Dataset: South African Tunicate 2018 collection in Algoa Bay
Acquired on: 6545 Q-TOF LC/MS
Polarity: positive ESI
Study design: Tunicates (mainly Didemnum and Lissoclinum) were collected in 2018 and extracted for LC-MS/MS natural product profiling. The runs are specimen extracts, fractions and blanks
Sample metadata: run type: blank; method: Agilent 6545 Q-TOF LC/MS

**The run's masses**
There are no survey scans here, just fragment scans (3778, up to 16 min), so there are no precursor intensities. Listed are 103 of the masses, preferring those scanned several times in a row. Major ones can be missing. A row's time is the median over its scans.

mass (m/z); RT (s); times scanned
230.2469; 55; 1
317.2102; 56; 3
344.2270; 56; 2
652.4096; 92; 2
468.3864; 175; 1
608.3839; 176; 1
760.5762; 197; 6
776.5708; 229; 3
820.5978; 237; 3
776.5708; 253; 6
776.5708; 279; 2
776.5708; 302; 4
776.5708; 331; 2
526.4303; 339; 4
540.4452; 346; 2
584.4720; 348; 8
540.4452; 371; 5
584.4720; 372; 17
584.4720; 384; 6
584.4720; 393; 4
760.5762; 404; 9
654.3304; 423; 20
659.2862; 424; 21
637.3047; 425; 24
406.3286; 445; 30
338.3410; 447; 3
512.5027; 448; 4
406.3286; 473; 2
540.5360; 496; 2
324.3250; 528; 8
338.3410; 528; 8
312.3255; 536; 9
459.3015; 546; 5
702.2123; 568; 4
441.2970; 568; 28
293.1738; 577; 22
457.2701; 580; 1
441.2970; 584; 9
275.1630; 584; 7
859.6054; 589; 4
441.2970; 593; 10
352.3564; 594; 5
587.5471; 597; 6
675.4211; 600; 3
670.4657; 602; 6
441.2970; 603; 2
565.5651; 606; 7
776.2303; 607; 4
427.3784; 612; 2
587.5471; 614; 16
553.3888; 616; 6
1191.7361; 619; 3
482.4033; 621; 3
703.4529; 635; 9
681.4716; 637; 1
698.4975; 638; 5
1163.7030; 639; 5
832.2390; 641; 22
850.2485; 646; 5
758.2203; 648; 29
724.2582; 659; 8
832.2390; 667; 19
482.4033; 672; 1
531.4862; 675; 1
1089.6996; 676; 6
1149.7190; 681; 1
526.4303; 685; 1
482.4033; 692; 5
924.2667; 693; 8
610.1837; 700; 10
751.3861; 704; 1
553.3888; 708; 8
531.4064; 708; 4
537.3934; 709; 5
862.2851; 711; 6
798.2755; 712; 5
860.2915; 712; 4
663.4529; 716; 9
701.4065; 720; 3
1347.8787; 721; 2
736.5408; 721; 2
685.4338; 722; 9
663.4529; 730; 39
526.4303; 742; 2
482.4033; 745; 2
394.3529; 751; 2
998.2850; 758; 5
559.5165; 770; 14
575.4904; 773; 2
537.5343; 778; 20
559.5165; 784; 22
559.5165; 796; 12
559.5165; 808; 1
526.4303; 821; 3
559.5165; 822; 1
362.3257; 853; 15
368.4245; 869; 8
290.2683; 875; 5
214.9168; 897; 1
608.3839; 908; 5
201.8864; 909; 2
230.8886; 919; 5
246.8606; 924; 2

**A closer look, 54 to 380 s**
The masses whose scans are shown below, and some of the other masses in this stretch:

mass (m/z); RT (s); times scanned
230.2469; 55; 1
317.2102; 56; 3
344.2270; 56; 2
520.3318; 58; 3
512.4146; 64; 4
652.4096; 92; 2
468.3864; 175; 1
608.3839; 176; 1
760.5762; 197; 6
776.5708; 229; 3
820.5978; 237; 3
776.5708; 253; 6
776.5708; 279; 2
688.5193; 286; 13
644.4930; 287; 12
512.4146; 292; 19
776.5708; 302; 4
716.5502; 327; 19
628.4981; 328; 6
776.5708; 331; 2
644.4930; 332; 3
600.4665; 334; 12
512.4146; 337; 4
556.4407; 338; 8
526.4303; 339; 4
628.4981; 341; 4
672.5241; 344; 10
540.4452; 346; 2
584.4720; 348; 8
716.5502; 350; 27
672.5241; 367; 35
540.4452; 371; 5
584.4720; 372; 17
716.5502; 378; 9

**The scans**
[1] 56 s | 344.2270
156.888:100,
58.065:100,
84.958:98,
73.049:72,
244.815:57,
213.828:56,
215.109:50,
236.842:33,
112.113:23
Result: Small ions: 112.113 C7H14N+, 58.065 C3H8N+.

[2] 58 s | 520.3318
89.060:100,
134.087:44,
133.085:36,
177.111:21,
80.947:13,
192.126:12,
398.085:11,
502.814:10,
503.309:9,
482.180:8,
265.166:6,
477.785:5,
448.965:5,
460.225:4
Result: Likely undecaethylene glycol, OCCOCCOCCOCCOCCOCCOCCOCCOCCOCCOCCO (C22H46O12, [M+NH4]+). A better scan would help confirm this.
Chance of each structure for C22H46O12 [M+NH4]+:
  77% undecaethylene glycol, OCCOCCOCCOCCOCCOCCOCCOCCOCCOCCOCCO
  3% CCOC(O)COCCOCCOCCOCCOCCOCCOCCOCCOCCO
  20% other
Peaks:
  m/z 177.111 C8H17O4+ (*CCOCCOCCOCCO)
  m/z 133.085 C6H13O3+ (*CCOCCOCCO)
  m/z 89.060 C4H9O2+ (*CCOCCO)

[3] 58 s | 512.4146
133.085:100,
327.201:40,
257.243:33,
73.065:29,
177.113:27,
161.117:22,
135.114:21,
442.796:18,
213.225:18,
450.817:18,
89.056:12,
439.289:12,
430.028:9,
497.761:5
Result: C26H58NO8+; most likely C26H54O8 as [M+NH4]+. No structure assigned.

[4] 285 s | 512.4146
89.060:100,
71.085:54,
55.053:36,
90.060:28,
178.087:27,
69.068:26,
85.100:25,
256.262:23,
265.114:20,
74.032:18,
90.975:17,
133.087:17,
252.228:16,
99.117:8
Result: Tentative composition C26H58NO8+.
Peaks:
  m/z 256.262 C16H34NO+
  m/z 178.087 C10H12NO2+
  m/z 99.117 C7H15+
  m/z 89.060 C4H9O2+
  m/z 85.100 C6H13+
  m/z 71.085 C5H11+
  m/z 55.053 C4H7+

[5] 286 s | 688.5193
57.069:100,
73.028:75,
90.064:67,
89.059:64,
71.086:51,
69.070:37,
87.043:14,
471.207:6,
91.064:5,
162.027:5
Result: C34H74NO12+; most likely C34H70O12 as [M+NH4]+. No structure assigned. A better scan would help confirm this.
Chance of each structure for C34H70O12 [M+NH4]+:
  31% CCCCCCCCCCCCOCCOCCOCCOCCOCCOCCOCCOCCOCCOCCOCCO
  8% CCCCCCCOCCOCCOCCOCCOCCOCCOCCOCCOCCOCCOCCOCCCCC
  4% CCCCCCCCCOCCOCCOCCOCCOCCOCCOCCOCCOCCOCCOCCOCCC
  57% other
Peaks:
  m/z 89.059 C4H9O2+
  m/z 87.043 C4H7O2+
  m/z 73.028 C3H5O2+
  m/z 71.086 C5H11+
  m/z 69.070 C5H9+
  m/z 57.069 C4H9+

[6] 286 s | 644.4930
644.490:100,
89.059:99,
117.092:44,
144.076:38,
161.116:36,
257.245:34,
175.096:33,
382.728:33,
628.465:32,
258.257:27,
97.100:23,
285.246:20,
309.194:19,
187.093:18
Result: Tentative composition C32H70NO11+.
Peaks:
  m/z 644.490 C32H70NO11+ precursor
  m/z 628.465 C31H66NO11+ (loss of CH4)
  m/z 309.194 C17H27NO4+•
  m/z 285.246 C20H31N+•
  m/z 175.096 C8H15O4+
  m/z 161.116 C8H17O3+
  m/z 117.092 C6H13O2+
  m/z 97.100 C7H13+
  m/z 89.059 C4H9O2+

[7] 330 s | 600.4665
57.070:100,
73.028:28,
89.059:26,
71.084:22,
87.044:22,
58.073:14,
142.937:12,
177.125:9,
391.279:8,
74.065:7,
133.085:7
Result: Likely Polidocanol, CCCCCCCCCCCCOCCOCCOCCOCCOCCOCCOCCOCCOCCO or a close isomer (C30H62O10, [M+NH4]+). Class: Organooxygen compounds.
Chance of each structure for C30H62O10 [M+NH4]+:
  38% Polidocanol, CCCCCCCCCCCCOCCOCCOCCOCCOCCOCCOCCOCCOCCO
  62% other
Peaks:
  m/z 89.059 C4H9O2+
  m/z 87.044 C4H7O2+
  m/z 73.028 C3H5O2+
  m/z 57.070 C4H9+

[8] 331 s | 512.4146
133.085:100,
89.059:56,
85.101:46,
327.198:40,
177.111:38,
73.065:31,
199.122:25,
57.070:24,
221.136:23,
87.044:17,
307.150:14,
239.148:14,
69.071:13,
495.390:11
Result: [M+NH4]+ of C26H54O8; a weak lead is Dodecylheptaglycol, CCCCCCCCCCCCOCCOCCOCCOCCOCCOCCOCCO or something close to it.
Peaks:
  m/z 495.390 C26H55O8+ (loss of NH3)
  m/z 239.148 C10H23O6+
  m/z 133.085 C6H13O3+
  m/z 89.059 C4H9O2+
  m/z 87.044 C4H7O2+
  m/z 85.101 C6H13+
  m/z 73.065 C4H9O+
  m/z 69.071 C5H9+
  m/z 57.070 C4H9+

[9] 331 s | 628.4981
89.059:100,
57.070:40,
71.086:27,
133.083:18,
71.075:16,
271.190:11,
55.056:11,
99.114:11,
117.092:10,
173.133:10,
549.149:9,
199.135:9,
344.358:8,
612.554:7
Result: [M+NH4]+ of C32H66O10; a weak lead is CCCCCCCCCCCCCCOCCOCCOCCOCCOCCOCCOCCOCCOCCO or something close to it. Class: Organooxygen compounds.
Peaks:
  m/z 271.190 C15H27O4+
  m/z 173.133 C13H17+
  m/z 117.092 C6H13O2+
  m/z 89.059 C4H9O2+
  m/z 71.086 C5H11+
  m/z 57.070 C4H9+

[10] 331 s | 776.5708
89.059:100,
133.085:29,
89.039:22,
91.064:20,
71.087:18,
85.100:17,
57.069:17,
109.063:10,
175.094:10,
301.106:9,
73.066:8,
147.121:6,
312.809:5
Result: Likely CCCCCCCCCCCCOCCOCCOCCOCCOCCOCCOCCOCCOCCOCCOCCOCCOCCO or a close isomer (C38H78O14, [M+NH4]+).
Peaks:
  m/z 301.106 C17H17O5+
  m/z 133.085 C6H13O3+
  m/z 89.059 C4H9O2+
  m/z 89.039 C7H5+
  m/z 73.066 C4H9O+
  m/z 57.069 C4H9+

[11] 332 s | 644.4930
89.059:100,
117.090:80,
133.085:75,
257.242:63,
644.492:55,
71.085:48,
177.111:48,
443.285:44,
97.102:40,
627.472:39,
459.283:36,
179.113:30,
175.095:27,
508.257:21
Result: [M+NH4]+ of C32H66O11; a weak lead is CCCCCCCCCCCCOCCOCCOCCOCCOCCOCCOCCOCCOCCOCCO or something close to it. Class: Organooxygen compounds.
Peaks:
  m/z 644.492 C32H70NO11+ precursor
  m/z 443.285 C20H43O10+
  m/z 177.111 C8H17O4+
  m/z 117.090 C6H13O2+
  m/z 97.102 C7H13+
  m/z 89.059 C4H9O2+
  m/z 71.085 C5H11+

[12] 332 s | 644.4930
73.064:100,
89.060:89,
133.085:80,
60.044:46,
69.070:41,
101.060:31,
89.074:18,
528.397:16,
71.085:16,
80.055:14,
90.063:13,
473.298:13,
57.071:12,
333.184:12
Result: Tentative composition C32H70NO11+.
Peaks:
  m/z 101.060 C5H9O2+
  m/z 89.060 C4H9O2+
  m/z 73.064 C4H9O+
  m/z 71.085 C5H11+
  m/z 69.070 C5H9+

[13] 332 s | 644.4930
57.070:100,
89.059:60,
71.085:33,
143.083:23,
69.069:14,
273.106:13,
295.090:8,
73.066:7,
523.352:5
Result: Tentative composition C32H70NO11+.
Chance of each structure for C32H66O11 [M+NH4]+:
  43% CCCCCCCCCCCCOCCOCCOCCOCCOCCOCCOCCOCCOCCOCCO
  57% other
Peaks:
  m/z 89.059 C4H9O2+
  m/z 71.085 C5H11+
  m/z 69.069 C5H9+
  m/z 57.070 C4H9+

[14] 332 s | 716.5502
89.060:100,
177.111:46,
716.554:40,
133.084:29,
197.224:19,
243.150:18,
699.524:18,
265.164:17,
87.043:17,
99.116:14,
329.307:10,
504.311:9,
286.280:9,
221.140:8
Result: C36H78NO12+; most likely C36H74O12 as [M+NH4]+. No structure assigned.
Chance of each structure for C36H74O12 [M+NH4]+:
  15% CCCCCCCCCCCCCCOCCOCCOCCOCCOCCOCCOCCOCCOCCOCCOCCO
  85% other
Peaks:
  m/z 716.554 C36H78NO12+ precursor
  m/z 699.524 C36H75O12+ (loss of NH3)
  m/z 329.307 C23H39N+•
  m/z 265.164 C12H25O6+
  m/z 177.111 C8H17O4+
  m/z 89.060 C4H9O2+
  m/z 87.043 C4H7O2+

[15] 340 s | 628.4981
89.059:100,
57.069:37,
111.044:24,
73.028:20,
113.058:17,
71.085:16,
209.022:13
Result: Tentative composition C32H70NO10+.
Chance of each structure for C32H66O10 [M+NH4]+:
  39% CCCCCCCCCCCCCCOCCOCCOCCOCCOCCOCCOCCOCCOCCO
  61% other
Peaks:
  m/z 111.044 C6H7O2+
  m/z 89.059 C4H9O2+
  m/z 73.028 C3H5O2+
  m/z 71.085 C5H11+

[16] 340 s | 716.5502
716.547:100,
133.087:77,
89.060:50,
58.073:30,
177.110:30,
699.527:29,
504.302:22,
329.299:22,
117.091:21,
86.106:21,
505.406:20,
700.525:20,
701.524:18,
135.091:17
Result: The ion is C36H78NO12+. A better scan would help confirm this.

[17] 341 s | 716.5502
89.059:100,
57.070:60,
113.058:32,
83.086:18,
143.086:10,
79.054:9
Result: Tentative composition C36H78NO12+.
Chance of each structure for C36H74O12 [M+NH4]+:
  11% CCCCCCCCCCCCCCOCCOCCOCCOCCOCCOCCOCCOCCOCCOCCOCCO
  89% other
Peaks:
  m/z 143.086 C11H11+
  m/z 89.059 C4H9O2+
  m/z 83.086 C6H11+
  m/z 79.054 C6H7+
  m/z 57.070 C4H9+

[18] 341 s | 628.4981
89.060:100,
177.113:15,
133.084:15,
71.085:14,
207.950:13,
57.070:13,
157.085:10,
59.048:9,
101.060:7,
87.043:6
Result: C32H70NO10+; most likely C32H66O10 as [M+NH4]+. No structure assigned. Class: Organooxygen compounds.
Chance of each structure for C32H66O10 [M+NH4]+:
  52% CCCCCCCCCCCCCCOCCOCCOCCOCCOCCOCCOCCOCCOCCO
  48% other
Peaks:
  m/z 157.085 C8H13O3+
  m/z 101.060 C5H9O2+
  m/z 89.060 C4H9O2+
  m/z 87.043 C4H7O2+
  m/z 71.085 C5H11+
  m/z 57.070 C4H9+

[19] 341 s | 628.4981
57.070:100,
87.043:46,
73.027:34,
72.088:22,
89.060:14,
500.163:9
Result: C32H70NO10+; most likely C32H66O10 as [M+NH4]+. No structure assigned. Class: Organooxygen compounds. A better scan would help confirm this.
Chance of each structure for C32H66O10 [M+NH4]+:
  42% CCCCCCCCCCCCCCOCCOCCOCCOCCOCCOCCOCCOCCOCCO
  58% other
Peaks:
  m/z 89.060 C4H9O2+
  m/z 87.043 C4H7O2+
  m/z 73.027 C3H5O2+
  m/z 57.070 C4H9+

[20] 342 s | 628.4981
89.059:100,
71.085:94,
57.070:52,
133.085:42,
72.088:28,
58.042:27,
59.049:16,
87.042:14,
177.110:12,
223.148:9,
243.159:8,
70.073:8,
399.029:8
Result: [M+NH4]+ of C32H66O10; a weak lead is CCCCCCCCCCCCCCOCCOCCOCCOCCOCCOCCOCCOCCOCCO or something close to it.
Peaks:
  m/z 243.159 C13H23O4+
  m/z 223.148 C17H19+
  m/z 133.085 C6H13O3+
  m/z 89.059 C4H9O2+
  m/z 71.085 C5H11+
  m/z 59.049 C3H7O+
  m/z 57.070 C4H9+

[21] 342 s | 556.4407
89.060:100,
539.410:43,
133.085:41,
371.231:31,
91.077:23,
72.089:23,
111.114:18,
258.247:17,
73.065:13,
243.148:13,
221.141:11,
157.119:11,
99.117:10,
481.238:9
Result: C28H62NO9+; most likely C28H58O9 as [M+NH4]+. No structure assigned.

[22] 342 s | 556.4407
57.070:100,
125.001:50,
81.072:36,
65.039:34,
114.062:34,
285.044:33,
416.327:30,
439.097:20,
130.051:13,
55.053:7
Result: The ion is C28H62NO9+. A better scan would help confirm this.

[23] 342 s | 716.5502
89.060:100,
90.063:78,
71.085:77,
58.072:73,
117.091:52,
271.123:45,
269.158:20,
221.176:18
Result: Tentative composition C36H78NO12+.
Chance of each structure for C36H74O12 [M+NH4]+:
  22% CCCCCCCCCCCCCCOCCOCCOCCOCCOCCOCCOCCOCCOCCOCCOCCO
  78% other
Peaks:
  m/z 269.158 C11H25O7+
  m/z 221.176 C14H23NO+•
  m/z 117.091 C6H13O2+
  m/z 89.060 C4H9O2+
  m/z 71.085 C5H11+

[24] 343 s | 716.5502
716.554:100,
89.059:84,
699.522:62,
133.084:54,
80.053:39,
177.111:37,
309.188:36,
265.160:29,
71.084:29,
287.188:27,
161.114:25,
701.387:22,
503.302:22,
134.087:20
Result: The ion is C36H78NO12+. A better scan would help confirm this.

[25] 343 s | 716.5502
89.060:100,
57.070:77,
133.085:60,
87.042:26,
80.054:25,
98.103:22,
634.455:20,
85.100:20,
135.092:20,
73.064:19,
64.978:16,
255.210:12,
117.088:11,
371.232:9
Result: [M+NH4]+ of C36H74O12; a weak lead is CCCCCCCCCCCCCCOCCOCCOCCOCCOCCOCCOCCOCCOCCOCCOCCO or something close to it. A better scan would help confirm this.
Chance of each structure for C36H74O12 [M+NH4]+:
  31% CCCCCCCCCCCCCCOCCOCCOCCOCCOCCOCCOCCOCCOCCOCCOCCO
  8% CCCCCCCCCCCCOCC(CC)OCCOCCOCCOCCOCCOCCOCCOCCOCCOCCO
  5% CCCCCCCCOCCOCCOCCOCCOCCOCCOCCOCCOCCOCCOCCOCCCCCC
  3% CCCCCCCOCCOCCOCCOCCOCCOCCOCCOCCOCCOCCOCCOCCCCCCC
  3% CCCCCCCCCCCCOCCCCOCCOCCOCCOCCOCCOCCOCCOCCOCCOCCO
  50% other
Peaks:
  m/z 255.210 C19H27+
  m/z 133.085 C6H13O3+
  m/z 89.060 C4H9O2+
  m/z 85.100 C6H13+
  m/z 57.070 C4H9+

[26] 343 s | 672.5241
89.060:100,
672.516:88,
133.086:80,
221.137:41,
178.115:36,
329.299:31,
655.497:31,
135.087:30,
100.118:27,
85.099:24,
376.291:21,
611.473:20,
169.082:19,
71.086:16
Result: Losses from the precursor: NH3 to 655.497. Small ions: 89.060 C4H9O2+, 71.086 C5H11+. Commonly read as 89.060 (polyethylene glycol unit), though other structures fit.

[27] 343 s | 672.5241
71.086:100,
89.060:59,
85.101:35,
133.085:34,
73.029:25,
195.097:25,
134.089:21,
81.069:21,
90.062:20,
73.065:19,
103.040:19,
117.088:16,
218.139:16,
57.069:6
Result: C34H74NO11+; most likely C34H70O11 as [M+NH4]+. No structure assigned.
Peaks:
  m/z 218.139 C10H20NO4+
  m/z 133.085 C6H13O3+
  m/z 103.040 C4H7O3+
  m/z 89.060 C4H9O2+
  m/z 85.101 C6H13+
  m/z 81.069 C6H9+
  m/z 73.065 C4H9O+
  m/z 73.029 C3H5O2+
  m/z 71.086 C5H11+

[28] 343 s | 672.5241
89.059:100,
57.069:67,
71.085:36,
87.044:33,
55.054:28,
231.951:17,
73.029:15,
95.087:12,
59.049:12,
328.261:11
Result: C34H74NO11+; most likely C34H70O11 as [M+NH4]+. No structure assigned.
Chance of each structure for C34H70O11 [M+NH4]+:
  46% CCCCCCCCCCCCCCOCCOCCOCCOCCOCCOCCOCCOCCOCCOCCO
  9% CCCCCCCCCCCCOCCOCCOCCOCCOCCOCCOCCOCCOCCOCCOCC
  45% other
Peaks:
  m/z 89.059 C4H9O2+
  m/z 87.044 C4H7O2+
  m/z 73.029 C3H5O2+
  m/z 71.085 C5H11+
  m/z 59.049 C3H7O+
  m/z 57.069 C4H9+
  m/z 55.054 C4H7+

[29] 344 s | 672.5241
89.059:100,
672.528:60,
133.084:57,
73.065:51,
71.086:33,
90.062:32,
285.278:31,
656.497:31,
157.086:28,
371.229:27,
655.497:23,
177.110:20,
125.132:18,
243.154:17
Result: Tentative composition C34H74NO11+. Class: Organooxygen compounds.
Peaks:
  m/z 672.528 C34H74NO11+ precursor
  m/z 656.497 C33H70NO11+ (loss of CH4)
  m/z 655.497 C34H71O11+ (loss of NH3)
  m/z 371.229 C16H35O9+
  m/z 285.278 C18H37O2+
  m/z 157.086 C8H13O3+
  m/z 125.132 C9H17+
  m/z 89.059 C4H9O2+
  m/z 73.065 C4H9O+
  m/z 71.086 C5H11+

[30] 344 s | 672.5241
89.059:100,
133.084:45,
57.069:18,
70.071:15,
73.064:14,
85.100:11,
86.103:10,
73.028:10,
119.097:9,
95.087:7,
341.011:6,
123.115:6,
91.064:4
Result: C34H74NO11+; most likely C34H70O11 as [M+NH4]+. No structure assigned.
Chance of each structure for C34H70O11 [M+NH4]+:
  30% CCCCCCCCCCCCCCOCCOCCOCCOCCOCCOCCOCCOCCOCCOCCO
  70% other
Peaks:
  m/z 89.059 C4H9O2+
  m/z 85.100 C6H13+
  m/z 73.028 C3H5O2+
  m/z 57.069 C4H9+

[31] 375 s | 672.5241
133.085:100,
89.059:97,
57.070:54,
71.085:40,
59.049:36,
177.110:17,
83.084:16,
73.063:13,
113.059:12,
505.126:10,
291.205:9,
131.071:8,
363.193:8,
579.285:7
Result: [M+NH4]+ of C34H70O11; a weak lead is CCCCCCCCCCCCCCOCCOCCOCCOCCOCCOCCOCCOCCOCCOCCO or something close to it.
Peaks:
  m/z 133.085 C6H13O3+
  m/z 113.059 C6H9O2+
  m/z 89.059 C4H9O2+
  m/z 71.085 C5H11+
  m/z 59.049 C3H7O+
  m/z 57.070 C4H9+

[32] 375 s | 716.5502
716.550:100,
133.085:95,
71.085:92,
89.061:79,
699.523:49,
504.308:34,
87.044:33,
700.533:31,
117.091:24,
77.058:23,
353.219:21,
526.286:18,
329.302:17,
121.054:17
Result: Tentative composition C36H78NO12+.
Peaks:
  m/z 716.550 C36H78NO12+ precursor
  m/z 699.523 C36H75O12+ (loss of NH3)
  m/z 117.091 C6H13O2+
  m/z 89.061 C4H9O2+
  m/z 87.044 C4H7O2+
  m/z 71.085 C5H11+

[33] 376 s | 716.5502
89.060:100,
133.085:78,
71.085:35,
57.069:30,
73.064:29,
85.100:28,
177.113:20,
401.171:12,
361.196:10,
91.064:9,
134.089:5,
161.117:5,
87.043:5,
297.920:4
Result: [M+NH4]+ of C36H74O12; a weak lead is CCCCCCCCCCCCCCOCCOCCOCCOCCOCCOCCOCCOCCOCCOCCOCCO or something close to it. A better scan would help confirm this.
Chance of each structure for C36H74O12 [M+NH4]+:
  31% CCCCCCCCCCCCCCOCCOCCOCCOCCOCCOCCOCCOCCOCCOCCOCCO
  6% CCCCCCCCCCCCOCC(CC)OCCOCCOCCOCCOCCOCCOCCOCCOCCOCCO
  4% CCCCCCCCCCCCOCCCCOCCOCCOCCOCCOCCOCCOCCOCCOCCOCCO
  4% CCCCCCCCOCCOCCOCCOCCOCCOCCOCCOCCOCCOCCOCCOCCCCCC
  3% CCCCCCCCCCOCCOCCOCCOCCOCCOCCOCCOCCOCCOCCOCCOCCCC
  52% other
Peaks:
  m/z 161.117 C8H17O3+
  m/z 89.060 C4H9O2+
  m/z 85.100 C6H13+
  m/z 71.085 C5H11+
  m/z 57.069 C4H9+

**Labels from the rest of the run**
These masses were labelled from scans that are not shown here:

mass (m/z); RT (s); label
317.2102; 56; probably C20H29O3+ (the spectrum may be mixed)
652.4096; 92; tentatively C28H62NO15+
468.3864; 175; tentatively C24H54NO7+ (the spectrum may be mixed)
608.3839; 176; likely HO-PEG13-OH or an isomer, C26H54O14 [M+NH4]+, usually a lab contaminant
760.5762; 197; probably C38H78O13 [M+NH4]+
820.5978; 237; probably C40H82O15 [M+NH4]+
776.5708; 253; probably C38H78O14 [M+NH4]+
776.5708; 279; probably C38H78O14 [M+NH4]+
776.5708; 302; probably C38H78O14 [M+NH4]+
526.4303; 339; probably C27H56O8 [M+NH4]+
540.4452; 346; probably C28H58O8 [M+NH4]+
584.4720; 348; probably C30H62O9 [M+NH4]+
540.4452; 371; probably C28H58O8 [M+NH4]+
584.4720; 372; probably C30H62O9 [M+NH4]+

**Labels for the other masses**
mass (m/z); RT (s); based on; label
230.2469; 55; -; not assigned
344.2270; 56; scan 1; not assigned
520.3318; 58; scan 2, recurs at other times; likely undecaethylene glycol, C22H46O12 [M+NH4]+, usually a lab contaminant (perhaps background, or a peak's tail)
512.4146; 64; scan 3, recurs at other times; probably C26H54O8 [M+NH4]+ (perhaps background, or a peak's tail)
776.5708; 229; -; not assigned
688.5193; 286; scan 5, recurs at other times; probably C34H70O12 [M+NH4]+ (perhaps background, or a peak's tail)
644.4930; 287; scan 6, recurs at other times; tentatively C32H70NO11+ (perhaps background, or a peak's tail)
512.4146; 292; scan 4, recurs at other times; tentatively C26H58NO8+ (perhaps background, or a peak's tail)
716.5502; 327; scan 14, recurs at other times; probably C36H74O12 [M+NH4]+ (perhaps background, or a peak's tail)
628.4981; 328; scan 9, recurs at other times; tentatively CCCCCCCCCCCCCCOCCOCCOCCOCCOCCOCCOCCOCCOCCO or an isomer, C32H66O10 [M+NH4]+, usually a lab contaminant (perhaps background, or a peak's tail)
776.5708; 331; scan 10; likely CCCCCCCCCCCCOCCOCCOCCOCCOCCOCCOCCOCCOCCOCCOCCOCCOCCO or an isomer, C38H78O14 [M+NH4]+, usually a lab contaminant
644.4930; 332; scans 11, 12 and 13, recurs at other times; tentatively CCCCCCCCCCCCOCCOCCOCCOCCOCCOCCOCCOCCOCCOCCO or an isomer, C32H66O11 [M+NH4]+, usually a lab contaminant (perhaps background, or a peak's tail)
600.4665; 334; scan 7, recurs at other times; likely Polidocanol or an isomer, C30H62O10 [M+NH4]+, usually a lab contaminant (perhaps background, or a peak's tail)
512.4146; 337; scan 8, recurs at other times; tentatively Dodecylheptaglycol or an isomer, C26H54O8 [M+NH4]+, usually a lab contaminant (perhaps background, or a peak's tail)
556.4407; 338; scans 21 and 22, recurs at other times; probably C28H58O9 [M+NH4]+ (perhaps background, or a peak's tail)
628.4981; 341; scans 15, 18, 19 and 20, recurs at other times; tentatively CCCCCCCCCCCCCCOCCOCCOCCOCCOCCOCCOCCOCCOCCO or an isomer, C32H66O10 [M+NH4]+, usually a lab contaminant (perhaps background, or a peak's tail)
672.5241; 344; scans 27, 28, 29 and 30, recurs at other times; probably C34H70O11 [M+NH4]+ (perhaps background, or a peak's tail)
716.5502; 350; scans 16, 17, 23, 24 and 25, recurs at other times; tentatively CCCCCCCCCCCCCCOCCOCCOCCOCCOCCOCCOCCOCCOCCOCCOCCO or an isomer, C36H74O12 [M+NH4]+, usually a lab contaminant (perhaps background, or a peak's tail)
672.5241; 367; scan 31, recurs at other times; tentatively CCCCCCCCCCCCCCOCCOCCOCCOCCOCCOCCOCCOCCOCCOCCO or an isomer, C34H70O11 [M+NH4]+, usually a lab contaminant (perhaps background, or a peak's tail)
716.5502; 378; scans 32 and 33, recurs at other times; tentatively CCCCCCCCCCCCCCOCCOCCOCCOCCOCCOCCOCCOCCOCCOCCOCCO or an isomer, C36H74O12 [M+NH4]+, usually a lab contaminant (perhaps background, or a peak's tail)